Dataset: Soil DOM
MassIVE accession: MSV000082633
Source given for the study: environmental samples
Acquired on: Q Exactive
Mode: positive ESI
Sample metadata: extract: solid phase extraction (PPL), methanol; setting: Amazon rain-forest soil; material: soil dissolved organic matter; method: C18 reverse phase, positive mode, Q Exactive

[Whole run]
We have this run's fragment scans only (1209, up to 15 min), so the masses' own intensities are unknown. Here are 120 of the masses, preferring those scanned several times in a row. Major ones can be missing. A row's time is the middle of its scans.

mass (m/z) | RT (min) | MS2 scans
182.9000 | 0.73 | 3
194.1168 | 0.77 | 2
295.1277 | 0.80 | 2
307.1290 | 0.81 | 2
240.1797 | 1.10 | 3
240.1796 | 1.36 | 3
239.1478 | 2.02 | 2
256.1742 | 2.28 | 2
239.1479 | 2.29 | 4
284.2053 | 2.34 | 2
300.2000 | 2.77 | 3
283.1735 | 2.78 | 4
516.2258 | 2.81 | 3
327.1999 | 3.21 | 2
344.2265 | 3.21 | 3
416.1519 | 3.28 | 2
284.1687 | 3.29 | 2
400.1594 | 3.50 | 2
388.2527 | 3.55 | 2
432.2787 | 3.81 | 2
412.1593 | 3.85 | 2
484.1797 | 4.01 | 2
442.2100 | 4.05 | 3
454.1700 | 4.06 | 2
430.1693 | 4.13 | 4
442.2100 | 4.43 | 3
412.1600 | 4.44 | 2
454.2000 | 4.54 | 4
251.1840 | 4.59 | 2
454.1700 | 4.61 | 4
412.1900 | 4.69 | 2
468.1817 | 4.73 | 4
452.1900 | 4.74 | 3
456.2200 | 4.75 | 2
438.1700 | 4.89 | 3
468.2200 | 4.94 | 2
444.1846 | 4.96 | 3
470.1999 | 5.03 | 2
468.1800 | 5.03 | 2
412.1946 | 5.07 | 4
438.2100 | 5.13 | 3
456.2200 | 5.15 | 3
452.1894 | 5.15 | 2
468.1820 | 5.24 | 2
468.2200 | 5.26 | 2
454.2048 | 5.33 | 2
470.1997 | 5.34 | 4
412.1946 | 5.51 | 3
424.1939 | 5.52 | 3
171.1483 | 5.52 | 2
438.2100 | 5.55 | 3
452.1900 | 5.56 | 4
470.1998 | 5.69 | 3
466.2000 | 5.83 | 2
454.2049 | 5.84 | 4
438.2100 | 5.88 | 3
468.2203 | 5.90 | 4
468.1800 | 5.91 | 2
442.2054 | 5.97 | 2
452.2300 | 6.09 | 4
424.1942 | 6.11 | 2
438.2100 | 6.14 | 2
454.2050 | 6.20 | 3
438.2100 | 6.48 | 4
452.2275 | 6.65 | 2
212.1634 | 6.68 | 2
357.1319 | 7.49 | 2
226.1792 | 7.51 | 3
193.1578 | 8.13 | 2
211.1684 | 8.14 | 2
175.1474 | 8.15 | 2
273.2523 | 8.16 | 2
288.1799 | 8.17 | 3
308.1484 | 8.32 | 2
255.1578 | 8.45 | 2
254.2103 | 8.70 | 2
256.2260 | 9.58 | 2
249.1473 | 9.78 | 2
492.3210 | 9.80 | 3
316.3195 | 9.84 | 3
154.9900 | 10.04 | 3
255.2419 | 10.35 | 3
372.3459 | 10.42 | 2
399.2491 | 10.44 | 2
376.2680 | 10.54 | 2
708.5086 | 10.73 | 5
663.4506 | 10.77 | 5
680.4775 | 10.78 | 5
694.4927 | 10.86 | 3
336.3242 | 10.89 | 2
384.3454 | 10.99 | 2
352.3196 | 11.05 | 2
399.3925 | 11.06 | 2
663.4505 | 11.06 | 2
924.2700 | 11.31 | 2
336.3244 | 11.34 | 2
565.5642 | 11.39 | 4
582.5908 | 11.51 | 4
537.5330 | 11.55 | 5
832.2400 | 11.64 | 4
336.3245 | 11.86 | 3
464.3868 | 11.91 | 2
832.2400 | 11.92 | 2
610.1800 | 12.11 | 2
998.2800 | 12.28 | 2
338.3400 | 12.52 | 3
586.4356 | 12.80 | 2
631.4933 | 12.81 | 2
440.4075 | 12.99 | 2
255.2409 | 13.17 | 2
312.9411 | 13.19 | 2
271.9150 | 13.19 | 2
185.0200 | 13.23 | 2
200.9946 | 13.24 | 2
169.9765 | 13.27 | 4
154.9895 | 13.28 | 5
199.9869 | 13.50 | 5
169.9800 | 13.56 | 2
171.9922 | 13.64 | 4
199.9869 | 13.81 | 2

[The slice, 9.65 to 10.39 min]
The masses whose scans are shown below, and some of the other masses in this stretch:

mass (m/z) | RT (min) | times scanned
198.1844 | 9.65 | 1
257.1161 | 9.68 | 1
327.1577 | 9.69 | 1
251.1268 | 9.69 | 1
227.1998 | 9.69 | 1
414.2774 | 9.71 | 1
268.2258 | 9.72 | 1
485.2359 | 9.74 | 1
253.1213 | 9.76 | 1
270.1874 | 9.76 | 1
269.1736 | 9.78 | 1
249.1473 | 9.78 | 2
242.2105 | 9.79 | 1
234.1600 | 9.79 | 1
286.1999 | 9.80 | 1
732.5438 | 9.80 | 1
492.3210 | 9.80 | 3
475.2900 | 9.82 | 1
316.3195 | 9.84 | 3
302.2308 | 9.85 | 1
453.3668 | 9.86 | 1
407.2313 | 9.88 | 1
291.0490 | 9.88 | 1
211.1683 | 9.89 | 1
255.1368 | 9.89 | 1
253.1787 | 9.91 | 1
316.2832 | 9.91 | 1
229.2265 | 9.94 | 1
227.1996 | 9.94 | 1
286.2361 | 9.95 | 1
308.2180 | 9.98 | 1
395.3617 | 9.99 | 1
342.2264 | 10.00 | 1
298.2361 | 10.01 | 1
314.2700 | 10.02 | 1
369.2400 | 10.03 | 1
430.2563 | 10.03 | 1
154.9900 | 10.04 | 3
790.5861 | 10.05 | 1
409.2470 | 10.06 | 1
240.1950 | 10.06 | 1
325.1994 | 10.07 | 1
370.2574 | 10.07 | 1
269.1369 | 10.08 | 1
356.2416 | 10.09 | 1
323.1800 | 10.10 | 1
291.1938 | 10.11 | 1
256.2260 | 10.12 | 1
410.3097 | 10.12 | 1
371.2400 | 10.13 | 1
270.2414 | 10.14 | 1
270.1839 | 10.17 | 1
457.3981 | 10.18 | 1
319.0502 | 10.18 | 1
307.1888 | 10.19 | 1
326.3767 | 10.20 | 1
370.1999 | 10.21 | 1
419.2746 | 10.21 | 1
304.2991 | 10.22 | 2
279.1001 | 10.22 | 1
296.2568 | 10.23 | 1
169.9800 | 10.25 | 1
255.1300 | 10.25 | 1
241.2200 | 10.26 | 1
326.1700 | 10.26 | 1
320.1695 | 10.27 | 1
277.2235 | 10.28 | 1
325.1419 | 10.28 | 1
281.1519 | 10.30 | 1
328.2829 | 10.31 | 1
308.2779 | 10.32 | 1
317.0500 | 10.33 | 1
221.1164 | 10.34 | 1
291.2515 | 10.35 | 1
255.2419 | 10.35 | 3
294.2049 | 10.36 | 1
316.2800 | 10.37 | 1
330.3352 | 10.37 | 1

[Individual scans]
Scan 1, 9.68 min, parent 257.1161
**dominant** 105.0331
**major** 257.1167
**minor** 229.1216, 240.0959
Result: The ion is C16H17O3+. Estimated probability 0.99.

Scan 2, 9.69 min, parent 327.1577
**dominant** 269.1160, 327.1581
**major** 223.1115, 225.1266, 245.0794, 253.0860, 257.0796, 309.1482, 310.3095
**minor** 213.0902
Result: Fragments: 309.1482 C20H21O3+, 269.1160 C17H17O3+, 257.0796 C15H13O4+, 245.0794 C14H13O4+, 225.1266 C16H17O+, 223.1115 C16H15O+. The ion is C20H23O4+. Estimated probability 0.98.

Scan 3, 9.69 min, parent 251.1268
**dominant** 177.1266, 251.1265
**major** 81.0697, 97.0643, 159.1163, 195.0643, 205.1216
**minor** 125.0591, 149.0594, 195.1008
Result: Assigned ions: 205.1216 C13H17O2+, 195.0643 C10H11O4+, 177.1266 C12H17O+, 97.0643 C6H9O+. C14H19O4+; most likely C14H18O4 as [M+H]+. No structure assigned. Estimated probability 0.90.
Structure candidates for C14H18O4 [M+H]+, most likely first:
CC1=C(C)C2(C)OC1(C)C1(C)C(=O)OC(=O)C21C 0.08
3,6-ditert-butylfuro[3,2-b]furan-2,5-dione, CC(C)(C)C1=C2OC(=O)C(C(C)(C)C)=C2OC1=O 0.05
C=CC1(C)COC(=O)C12OC(C(C)CC)=CC2=O 0.03
none of these 0.84

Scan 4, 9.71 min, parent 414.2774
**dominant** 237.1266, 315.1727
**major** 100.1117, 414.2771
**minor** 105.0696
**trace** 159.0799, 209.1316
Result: Fragment formulas: 315.1727 C23H23O+, 237.1266 C17H17O+, 105.0696 C8H9+, 100.1117 C6H14N+. C29H36NO+; most likely C29H35NO as [M+H]+. No structure assigned. Estimated probability 0.98. Class: Benzene and substituted derivatives.

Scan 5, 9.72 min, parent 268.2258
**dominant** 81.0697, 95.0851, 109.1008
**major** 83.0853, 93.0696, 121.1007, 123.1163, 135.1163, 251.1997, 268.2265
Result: Fragments: 109.1008 C8H13+, 95.0851 C7H11+, 81.0697 C6H9+. The ion is C16H30NO2+. Estimated probability 0.97.

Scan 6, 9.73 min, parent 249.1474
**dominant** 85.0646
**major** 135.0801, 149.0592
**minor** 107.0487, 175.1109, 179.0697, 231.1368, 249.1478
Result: The ion is C15H21O3+. Estimated probability 1.00.

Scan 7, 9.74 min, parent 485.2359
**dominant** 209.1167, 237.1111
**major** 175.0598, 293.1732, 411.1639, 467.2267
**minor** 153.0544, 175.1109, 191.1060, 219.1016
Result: Ion formula probably C24H37O10+. Estimated probability 0.57.

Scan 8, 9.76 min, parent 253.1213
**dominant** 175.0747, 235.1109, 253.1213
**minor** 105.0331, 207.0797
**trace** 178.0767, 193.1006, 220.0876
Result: Fragments: 235.1109 C17H15O+, 207.0797 C15H11O+, 175.0747 C11H11O2+, 105.0331 C7H5O+. C17H17O2+; most likely C17H16O2 as [M+H]+. No structure assigned. Estimated probability 0.99.

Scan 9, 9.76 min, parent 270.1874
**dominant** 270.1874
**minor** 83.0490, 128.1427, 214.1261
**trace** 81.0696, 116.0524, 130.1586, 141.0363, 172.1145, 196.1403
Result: Fragments: 214.1261 C11H20NOS+, 83.0490 C5H7O+. Best formula C15H27NOS as [M+H]+; not identified further.

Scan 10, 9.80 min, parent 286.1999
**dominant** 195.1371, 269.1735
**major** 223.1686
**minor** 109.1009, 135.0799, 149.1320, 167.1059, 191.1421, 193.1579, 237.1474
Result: The ion is C15H28NO4+. Estimated probability 1.00.

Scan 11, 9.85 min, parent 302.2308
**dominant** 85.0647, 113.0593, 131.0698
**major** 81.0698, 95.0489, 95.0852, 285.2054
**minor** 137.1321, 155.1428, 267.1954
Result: Assigned ions: 131.0698 C6H11O3+, 113.0593 C6H9O2+, 95.0852 C7H11+, 95.0489 C6H7O+, 85.0647 C5H9O+, 81.0698 C6H9+. The ion is C16H32NO4+. Estimated probability 1.00.

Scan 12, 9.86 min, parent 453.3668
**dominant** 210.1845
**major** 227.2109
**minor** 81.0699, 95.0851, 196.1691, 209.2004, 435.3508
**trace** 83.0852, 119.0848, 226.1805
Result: Ion formula probably C26H49N2O4+. Estimated probability 0.85.

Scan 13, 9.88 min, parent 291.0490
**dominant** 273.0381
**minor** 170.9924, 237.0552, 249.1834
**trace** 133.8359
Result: Ion formula probably C14H11O7+. Estimated probability 0.66.

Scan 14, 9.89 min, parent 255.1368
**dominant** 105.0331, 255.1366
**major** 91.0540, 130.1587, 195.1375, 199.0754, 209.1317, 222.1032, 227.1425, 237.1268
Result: Assigned product ions: 209.1317 C16H17+, 105.0331 C7H5O+. The ion is C17H19O2+. Estimated probability 1.00.

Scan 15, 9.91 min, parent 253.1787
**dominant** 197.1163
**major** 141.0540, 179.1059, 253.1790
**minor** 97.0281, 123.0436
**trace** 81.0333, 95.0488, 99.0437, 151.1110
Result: Peaks explained: 197.1163 C11H17O3+, 179.1059 C11H15O2+, 141.0540 C7H9O3+. C15H25O3+; most likely C15H24O3 as [M+H]+. No structure assigned. Estimated probability 0.94.
Structure candidates for C15H24O3 [M+H]+, most likely first:
5,7-ditert-butyl-8-oxabicyclo[3.2.1]octane-3,6-dione, CC(C)(C)C1C(=O)C2(C(C)(C)C)CC(=O)CC1O2 0.09
CC(C)(C)CC(=O)C=CC=CC(=O)OC(C)(C)C (in silico) 0.04
none of these 0.87

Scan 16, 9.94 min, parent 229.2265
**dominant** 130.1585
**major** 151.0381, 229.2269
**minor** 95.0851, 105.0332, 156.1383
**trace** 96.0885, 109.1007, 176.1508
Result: Fragments: 156.1383 C9H18NO+, 130.1585 C8H20N+, 95.0851 C7H11+. C13H29N2O+; most likely C13H28N2O as [M+H]+. No structure assigned. Estimated probability 0.98.
Structure candidates for C13H28N2O [M+H]+, most likely first:
1,1,3-tributylurea, CCCCNC(=O)N(CCCC)CCCC 0.22
none of these 0.78

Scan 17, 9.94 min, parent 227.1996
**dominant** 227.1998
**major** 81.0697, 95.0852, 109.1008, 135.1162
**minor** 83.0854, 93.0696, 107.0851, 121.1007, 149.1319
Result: Peaks explained: 109.1008 C8H13+, 95.0852 C7H11+. C14H27O2+; most likely C14H26O2 as [M+H]+. No structure assigned. Estimated probability 0.90.
Structure candidates for C14H26O2 [M+H]+, most likely first:
14-hydroxytetradec-9-en-2-one, CC(=O)CCCCCCC=CCCCCO 0.26
none of these 0.74

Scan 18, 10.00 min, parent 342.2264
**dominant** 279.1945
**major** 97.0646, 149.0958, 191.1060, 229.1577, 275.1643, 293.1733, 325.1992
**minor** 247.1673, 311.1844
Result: Fragments: 325.1992 C18H29O5+, 293.1733 C17H25O4+, 279.1945 C17H27O3+, 275.1643 C17H23O3+, 229.1577 C16H21O+, 97.0646 C6H9O+. The ion is C18H32NO5+. Estimated probability 1.00.

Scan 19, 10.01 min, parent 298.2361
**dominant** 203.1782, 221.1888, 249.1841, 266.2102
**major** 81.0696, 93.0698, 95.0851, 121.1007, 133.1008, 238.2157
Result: Peaks explained: 266.2102 C16H28NO2+, 249.1841 C16H25O2+, 238.2157 C15H28NO+, 221.1888 C15H25O+, 203.1782 C15H23+, 81.0696 C6H9+. The ion is C17H32NO3+. Estimated probability 0.97.

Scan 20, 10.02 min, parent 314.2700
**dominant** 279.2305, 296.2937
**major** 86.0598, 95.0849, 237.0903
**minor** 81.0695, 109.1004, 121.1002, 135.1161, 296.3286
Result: Small ions: 109.1004 C8H13+, 95.0849 C7H11+, 86.0598 C4H8NO+, 81.0695 C6H9+.

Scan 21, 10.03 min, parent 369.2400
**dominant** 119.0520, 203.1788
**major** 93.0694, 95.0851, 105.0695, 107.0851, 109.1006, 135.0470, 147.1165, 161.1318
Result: Small ions: 161.1318 C12H17+, 147.1165 C11H15+, 107.0851 C8H11+, 105.0695 C8H9+, 95.0851 C7H11+.

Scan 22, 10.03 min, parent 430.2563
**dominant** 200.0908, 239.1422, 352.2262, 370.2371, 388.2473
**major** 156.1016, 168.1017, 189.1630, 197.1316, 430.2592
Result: Fragments: 370.2371 C23H32NO3+, 352.2262 C23H30NO2+, 239.1422 C17H19O+. The ion is C25H36NO5+. Estimated probability 1.00.

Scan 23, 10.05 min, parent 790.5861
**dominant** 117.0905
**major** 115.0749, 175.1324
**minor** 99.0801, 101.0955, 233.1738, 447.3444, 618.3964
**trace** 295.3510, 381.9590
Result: Fragment formulas: 233.1738 C12H25O4+, 175.1324 C9H19O3+, 117.0905 C6H13O2+, 115.0749 C6H11O2+, 101.0955 C6H13O+, 99.0801 C6H11O+. Likely CC(O)COC(C)COC(C)COC(C)COC(C)COC(C)COC(C)COC(C)COC(C)COC(C)COC(C)COC(C)COC(C)CO (C39H80O14, [M+NH4]+). Estimated probability 0.75.
Structure candidates for C39H80O14 [M+NH4]+, most likely first:
CC(O)COC(C)COC(C)COC(C)COC(C)COC(C)COC(C)COC(C)COC(C)COC(C)COC(C)COC(C)COC(C)CO 0.75
none of these 0.25

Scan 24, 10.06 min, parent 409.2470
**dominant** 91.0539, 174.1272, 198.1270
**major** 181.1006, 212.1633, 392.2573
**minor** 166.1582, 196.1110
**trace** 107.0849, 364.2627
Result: The ion is C25H33N2O3+. Estimated probability 0.95.

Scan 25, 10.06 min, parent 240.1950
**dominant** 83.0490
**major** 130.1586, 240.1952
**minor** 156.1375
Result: The ion is C14H26NO2+. Estimated probability 0.99.
Structure candidates for C14H25NO2 [M+H]+, most likely first:
[5-[(octylamino)methyl]furan-2-yl]methanol, CCCCCCCCNCc1ccc(CO)o1 0.43
[5-[(dibutylamino)methyl]furan-2-yl]methanol, CCCCN(CCCC)Cc1ccc(CO)o1 0.10
none of these 0.47

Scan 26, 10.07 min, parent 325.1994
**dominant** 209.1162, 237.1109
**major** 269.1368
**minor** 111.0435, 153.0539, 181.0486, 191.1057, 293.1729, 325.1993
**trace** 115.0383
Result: Ion formula probably C18H29O5+. Estimated probability 0.84.

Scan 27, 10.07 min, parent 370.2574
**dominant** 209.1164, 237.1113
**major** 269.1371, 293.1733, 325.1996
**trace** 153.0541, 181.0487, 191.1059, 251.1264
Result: Losses from the precursor: C2H7N to 325.1996. Fragment formulas: 325.1996 C18H29O5+, 293.1733 C17H25O4+, 269.1371 C14H21O5+, 209.1164 C12H17O3+. Ion formula probably C20H36NO5+. Estimated probability 0.58.

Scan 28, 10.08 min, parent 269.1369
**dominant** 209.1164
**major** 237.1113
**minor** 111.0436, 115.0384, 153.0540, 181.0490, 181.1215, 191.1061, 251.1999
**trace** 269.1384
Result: Fragments: 237.1113 C13H17O4+, 209.1164 C12H17O3+. The ion is C14H21O5+. Estimated probability 1.00.

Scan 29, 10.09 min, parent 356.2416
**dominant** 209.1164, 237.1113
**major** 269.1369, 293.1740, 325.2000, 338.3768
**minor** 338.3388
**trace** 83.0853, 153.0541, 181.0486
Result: Losses from the precursor: CH5N to 325.2000. Ion formula probably C19H34NO5+. A better scan would help confirm this. Estimated probability 0.80.

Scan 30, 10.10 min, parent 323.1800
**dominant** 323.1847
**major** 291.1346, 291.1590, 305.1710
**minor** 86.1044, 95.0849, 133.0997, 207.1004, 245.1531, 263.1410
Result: Losses from the precursor: H2O to 305.1710. Small ions: 95.0849 C7H11+.

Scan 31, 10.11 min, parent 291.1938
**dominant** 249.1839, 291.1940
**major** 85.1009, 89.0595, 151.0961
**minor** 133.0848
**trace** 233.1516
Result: Losses from the precursor: C2H2O to 249.1839. Peaks explained: 249.1839 C16H25O2+, 85.1009 C6H13+. C18H27O3+; most likely C18H26O3 as [M+H]+. No structure assigned. Estimated probability 0.83.

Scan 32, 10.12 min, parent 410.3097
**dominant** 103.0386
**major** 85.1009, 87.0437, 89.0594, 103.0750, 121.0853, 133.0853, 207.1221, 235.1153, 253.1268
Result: Tentatively 2-[2-[2-[2-(2-decoxyethoxy)ethoxy]ethoxy]ethoxy]acetic acid, CCCCCCCCCCOCCOCCOCCOCCOCC(=O)O or a related isomer (C20H40O7, [M+NH4]+). Estimated probability 0.70.

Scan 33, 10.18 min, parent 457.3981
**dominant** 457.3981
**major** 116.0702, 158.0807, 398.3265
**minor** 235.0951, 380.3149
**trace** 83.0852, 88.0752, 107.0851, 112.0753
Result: The ion is C26H53N2O4+. Estimated probability 0.99.

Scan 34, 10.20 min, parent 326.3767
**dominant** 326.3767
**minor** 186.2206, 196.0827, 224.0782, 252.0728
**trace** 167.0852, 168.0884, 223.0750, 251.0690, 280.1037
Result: Ion formula probably C22H48N+.

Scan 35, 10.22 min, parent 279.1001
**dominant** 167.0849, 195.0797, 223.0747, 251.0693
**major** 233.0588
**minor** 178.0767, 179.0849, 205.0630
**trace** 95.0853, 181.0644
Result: The ion is C18H15O3+. Estimated probability 1.00.

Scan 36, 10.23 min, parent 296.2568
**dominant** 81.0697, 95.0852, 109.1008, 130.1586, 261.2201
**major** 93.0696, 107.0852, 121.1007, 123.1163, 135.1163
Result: The ion is C18H34NO2+. Estimated probability 1.00.

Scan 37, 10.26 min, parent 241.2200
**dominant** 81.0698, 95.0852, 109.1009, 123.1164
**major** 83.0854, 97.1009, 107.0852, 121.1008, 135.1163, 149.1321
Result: Unassigned.

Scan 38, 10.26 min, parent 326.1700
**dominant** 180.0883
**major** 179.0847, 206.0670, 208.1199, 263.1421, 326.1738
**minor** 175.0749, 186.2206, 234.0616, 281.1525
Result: Ranked ion formulas (unconfirmed): C15H24N3O5+ 0.10.

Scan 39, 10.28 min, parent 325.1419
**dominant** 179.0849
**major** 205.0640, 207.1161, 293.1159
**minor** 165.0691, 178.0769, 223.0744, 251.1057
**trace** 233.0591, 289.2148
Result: Peaks explained: 293.1159 C19H17O3+, 207.1161 C16H15+, 179.0849 C14H11+. The ion is C20H21O4+. Estimated probability 1.00.

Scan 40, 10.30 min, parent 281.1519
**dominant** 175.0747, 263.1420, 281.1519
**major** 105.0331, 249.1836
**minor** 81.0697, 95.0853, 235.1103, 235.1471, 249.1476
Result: Fragment formulas: 263.1420 C19H19O+, 235.1471 C18H19+, 235.1103 C17H15O+, 175.0747 C11H11O2+, 105.0331 C7H5O+, 95.0853 C7H11+. C19H21O2+; most likely C19H20O2 as [M+H]+. No structure assigned. Estimated probability 0.84.

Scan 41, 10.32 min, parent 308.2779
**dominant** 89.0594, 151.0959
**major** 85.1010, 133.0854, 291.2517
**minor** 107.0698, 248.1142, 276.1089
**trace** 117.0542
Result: Losses from the precursor: NH3 to 291.2517. Peaks explained: 291.2517 C16H35O4+, 151.0959 C6H15O4+, 85.1010 C6H13+. Tentatively 2-[2-(2-decoxyethoxy)ethoxy]ethanol, CCCCCCCCCCOCCOCCOCCO or a related isomer (C16H34O4, [M+NH4]+). Estimated probability 0.56.

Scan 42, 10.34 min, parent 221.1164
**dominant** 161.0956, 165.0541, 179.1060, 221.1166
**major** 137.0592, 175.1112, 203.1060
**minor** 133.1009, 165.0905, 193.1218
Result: Fragments: 203.1060 C13H15O2+, 179.1060 C11H15O2+, 175.1112 C12H15O+, 165.0541 C9H9O3+, 161.0956 C11H13O+, 137.0592 C8H9O2+. The ion is C13H17O3+. Estimated probability 1.00.

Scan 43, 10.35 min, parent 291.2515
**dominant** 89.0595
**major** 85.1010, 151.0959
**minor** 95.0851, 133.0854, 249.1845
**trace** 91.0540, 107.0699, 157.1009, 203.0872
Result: Appears at about the same time as scan 41, and together they fit one molecule, C16H34O4, as [M+NH4]+ there and [M+H]+ here. The ion is then C16H35O4+.

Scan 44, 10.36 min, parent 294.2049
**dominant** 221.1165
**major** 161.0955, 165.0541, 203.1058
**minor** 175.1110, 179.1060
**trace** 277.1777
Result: Fragment formulas: 221.1165 C13H17O3+, 165.0541 C9H9O3+, 161.0955 C11H13O+. The ion is C17H28NO3+. Estimated probability 1.00.

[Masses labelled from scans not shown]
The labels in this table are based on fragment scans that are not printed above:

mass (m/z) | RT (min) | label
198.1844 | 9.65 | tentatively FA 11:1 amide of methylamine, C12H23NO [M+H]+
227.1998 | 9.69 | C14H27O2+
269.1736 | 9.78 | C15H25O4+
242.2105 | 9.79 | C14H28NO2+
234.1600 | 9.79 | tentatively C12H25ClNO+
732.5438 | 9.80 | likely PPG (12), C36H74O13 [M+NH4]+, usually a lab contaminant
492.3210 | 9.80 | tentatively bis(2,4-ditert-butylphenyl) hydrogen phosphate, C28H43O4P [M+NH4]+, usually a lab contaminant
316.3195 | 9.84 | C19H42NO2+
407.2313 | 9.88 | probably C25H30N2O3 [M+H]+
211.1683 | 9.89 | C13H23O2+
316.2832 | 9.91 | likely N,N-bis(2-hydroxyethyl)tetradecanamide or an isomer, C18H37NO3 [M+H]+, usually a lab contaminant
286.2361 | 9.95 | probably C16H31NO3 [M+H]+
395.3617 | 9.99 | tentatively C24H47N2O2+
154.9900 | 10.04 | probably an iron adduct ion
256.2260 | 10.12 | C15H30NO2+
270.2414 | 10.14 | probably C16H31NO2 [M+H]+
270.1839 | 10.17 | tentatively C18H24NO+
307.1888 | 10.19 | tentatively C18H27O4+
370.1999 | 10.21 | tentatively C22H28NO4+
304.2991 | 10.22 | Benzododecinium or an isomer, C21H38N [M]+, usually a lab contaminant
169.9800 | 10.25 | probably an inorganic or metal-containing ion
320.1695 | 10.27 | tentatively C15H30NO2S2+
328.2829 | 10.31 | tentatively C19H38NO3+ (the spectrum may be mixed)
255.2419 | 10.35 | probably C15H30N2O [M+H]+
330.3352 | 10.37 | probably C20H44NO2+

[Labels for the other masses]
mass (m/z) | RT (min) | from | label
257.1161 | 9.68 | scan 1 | C16H17O3+
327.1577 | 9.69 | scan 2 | C20H23O4+
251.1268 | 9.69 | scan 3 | probably C14H18O4 [M+H]+
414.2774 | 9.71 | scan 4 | probably C29H35NO [M+H]+
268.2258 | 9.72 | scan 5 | C16H30NO2+
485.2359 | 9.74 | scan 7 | tentatively C24H37O10+
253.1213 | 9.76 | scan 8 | probably C17H16O2 [M+H]+
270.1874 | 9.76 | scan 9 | probably C15H27NOS [M+H]+
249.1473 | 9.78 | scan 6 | C15H21O3+
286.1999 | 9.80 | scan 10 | C15H28NO4+
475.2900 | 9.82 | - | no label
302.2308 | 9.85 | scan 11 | C16H32NO4+
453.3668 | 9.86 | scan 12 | tentatively C26H49N2O4+
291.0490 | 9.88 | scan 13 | tentatively C14H11O7+
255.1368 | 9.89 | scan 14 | C17H19O2+
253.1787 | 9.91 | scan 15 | probably C15H24O3 [M+H]+
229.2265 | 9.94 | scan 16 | probably C13H28N2O [M+H]+
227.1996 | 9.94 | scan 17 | probably C14H26O2 [M+H]+
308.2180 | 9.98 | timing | probably [M+Na]+ of the molecule that gives 286.2361 (C16H31NO3)
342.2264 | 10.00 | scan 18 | C18H32NO5+
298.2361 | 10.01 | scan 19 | C17H32NO3+
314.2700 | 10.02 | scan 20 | no label
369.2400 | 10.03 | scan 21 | no label
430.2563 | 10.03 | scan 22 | C25H36NO5+
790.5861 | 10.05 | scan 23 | likely CC(O)COC(C)COC(C)COC(C)COC(C)COC(C)COC(C)COC(C)COC(C)COC(C)COC(C)COC(C)COC(C)CO, C39H80O14 [M+NH4]+, usually a lab contaminant
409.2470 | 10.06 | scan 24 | C25H33N2O3+
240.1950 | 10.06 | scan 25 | C14H26NO2+
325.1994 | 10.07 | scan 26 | tentatively C18H29O5+
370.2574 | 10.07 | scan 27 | tentatively C20H36NO5+
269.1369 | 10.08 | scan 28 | C14H21O5+
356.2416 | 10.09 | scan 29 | tentatively C19H34NO5+
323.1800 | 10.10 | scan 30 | no label
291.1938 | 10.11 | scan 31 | probably C18H26O3 [M+H]+
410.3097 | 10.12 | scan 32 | tentatively 2-[2-[2-[2-(2-decoxyethoxy)ethoxy]ethoxy]ethoxy]acetic acid or an isomer, C20H40O7 [M+NH4]+, usually a lab contaminant
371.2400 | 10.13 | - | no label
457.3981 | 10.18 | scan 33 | C26H53N2O4+
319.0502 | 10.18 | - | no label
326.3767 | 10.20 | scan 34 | tentatively C22H48N+
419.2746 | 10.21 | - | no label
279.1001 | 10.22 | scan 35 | C18H15O3+
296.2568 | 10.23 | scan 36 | C18H34NO2+
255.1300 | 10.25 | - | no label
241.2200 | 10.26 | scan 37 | no label
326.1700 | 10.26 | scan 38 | no label
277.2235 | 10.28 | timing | probably [M+Na]+ of the molecule that gives 255.2419 (C15H30N2O)
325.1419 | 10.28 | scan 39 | C20H21O4+
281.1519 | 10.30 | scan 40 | probably C19H20O2 [M+H]+
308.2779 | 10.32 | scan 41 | tentatively 2-[2-(2-decoxyethoxy)ethoxy]ethanol or an isomer, C16H34O4 [M+NH4]+, usually a lab contaminant
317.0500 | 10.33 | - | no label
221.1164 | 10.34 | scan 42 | C13H17O3+
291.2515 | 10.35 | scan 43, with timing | probably [M+H]+ of the molecule that gives 308.2779 (tentatively 2-[2-(2-decoxyethoxy)ethoxy]ethanol or an isomer), usually a lab contaminant
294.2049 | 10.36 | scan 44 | C17H28NO3+
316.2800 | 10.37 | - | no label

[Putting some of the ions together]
- At 9.95 min, 2 masses probably come from one molecule, C16H31NO3: 286.2361 [M+H]+ and 308.2180 [M+Na]+.
- At 10.32 min, 2 masses probably come from one molecule, tentatively 2-[2-(2-decoxyethoxy)ethoxy]ethanol or an isomer (C16H34O4), usually a lab contaminant: 308.2779 [M+NH4]+ and 291.2515 [M+H]+.
- At 10.35 min, 2 masses probably come from one molecule, C15H30N2O: 255.2419 [M+H]+ and 277.2235 [M+Na]+.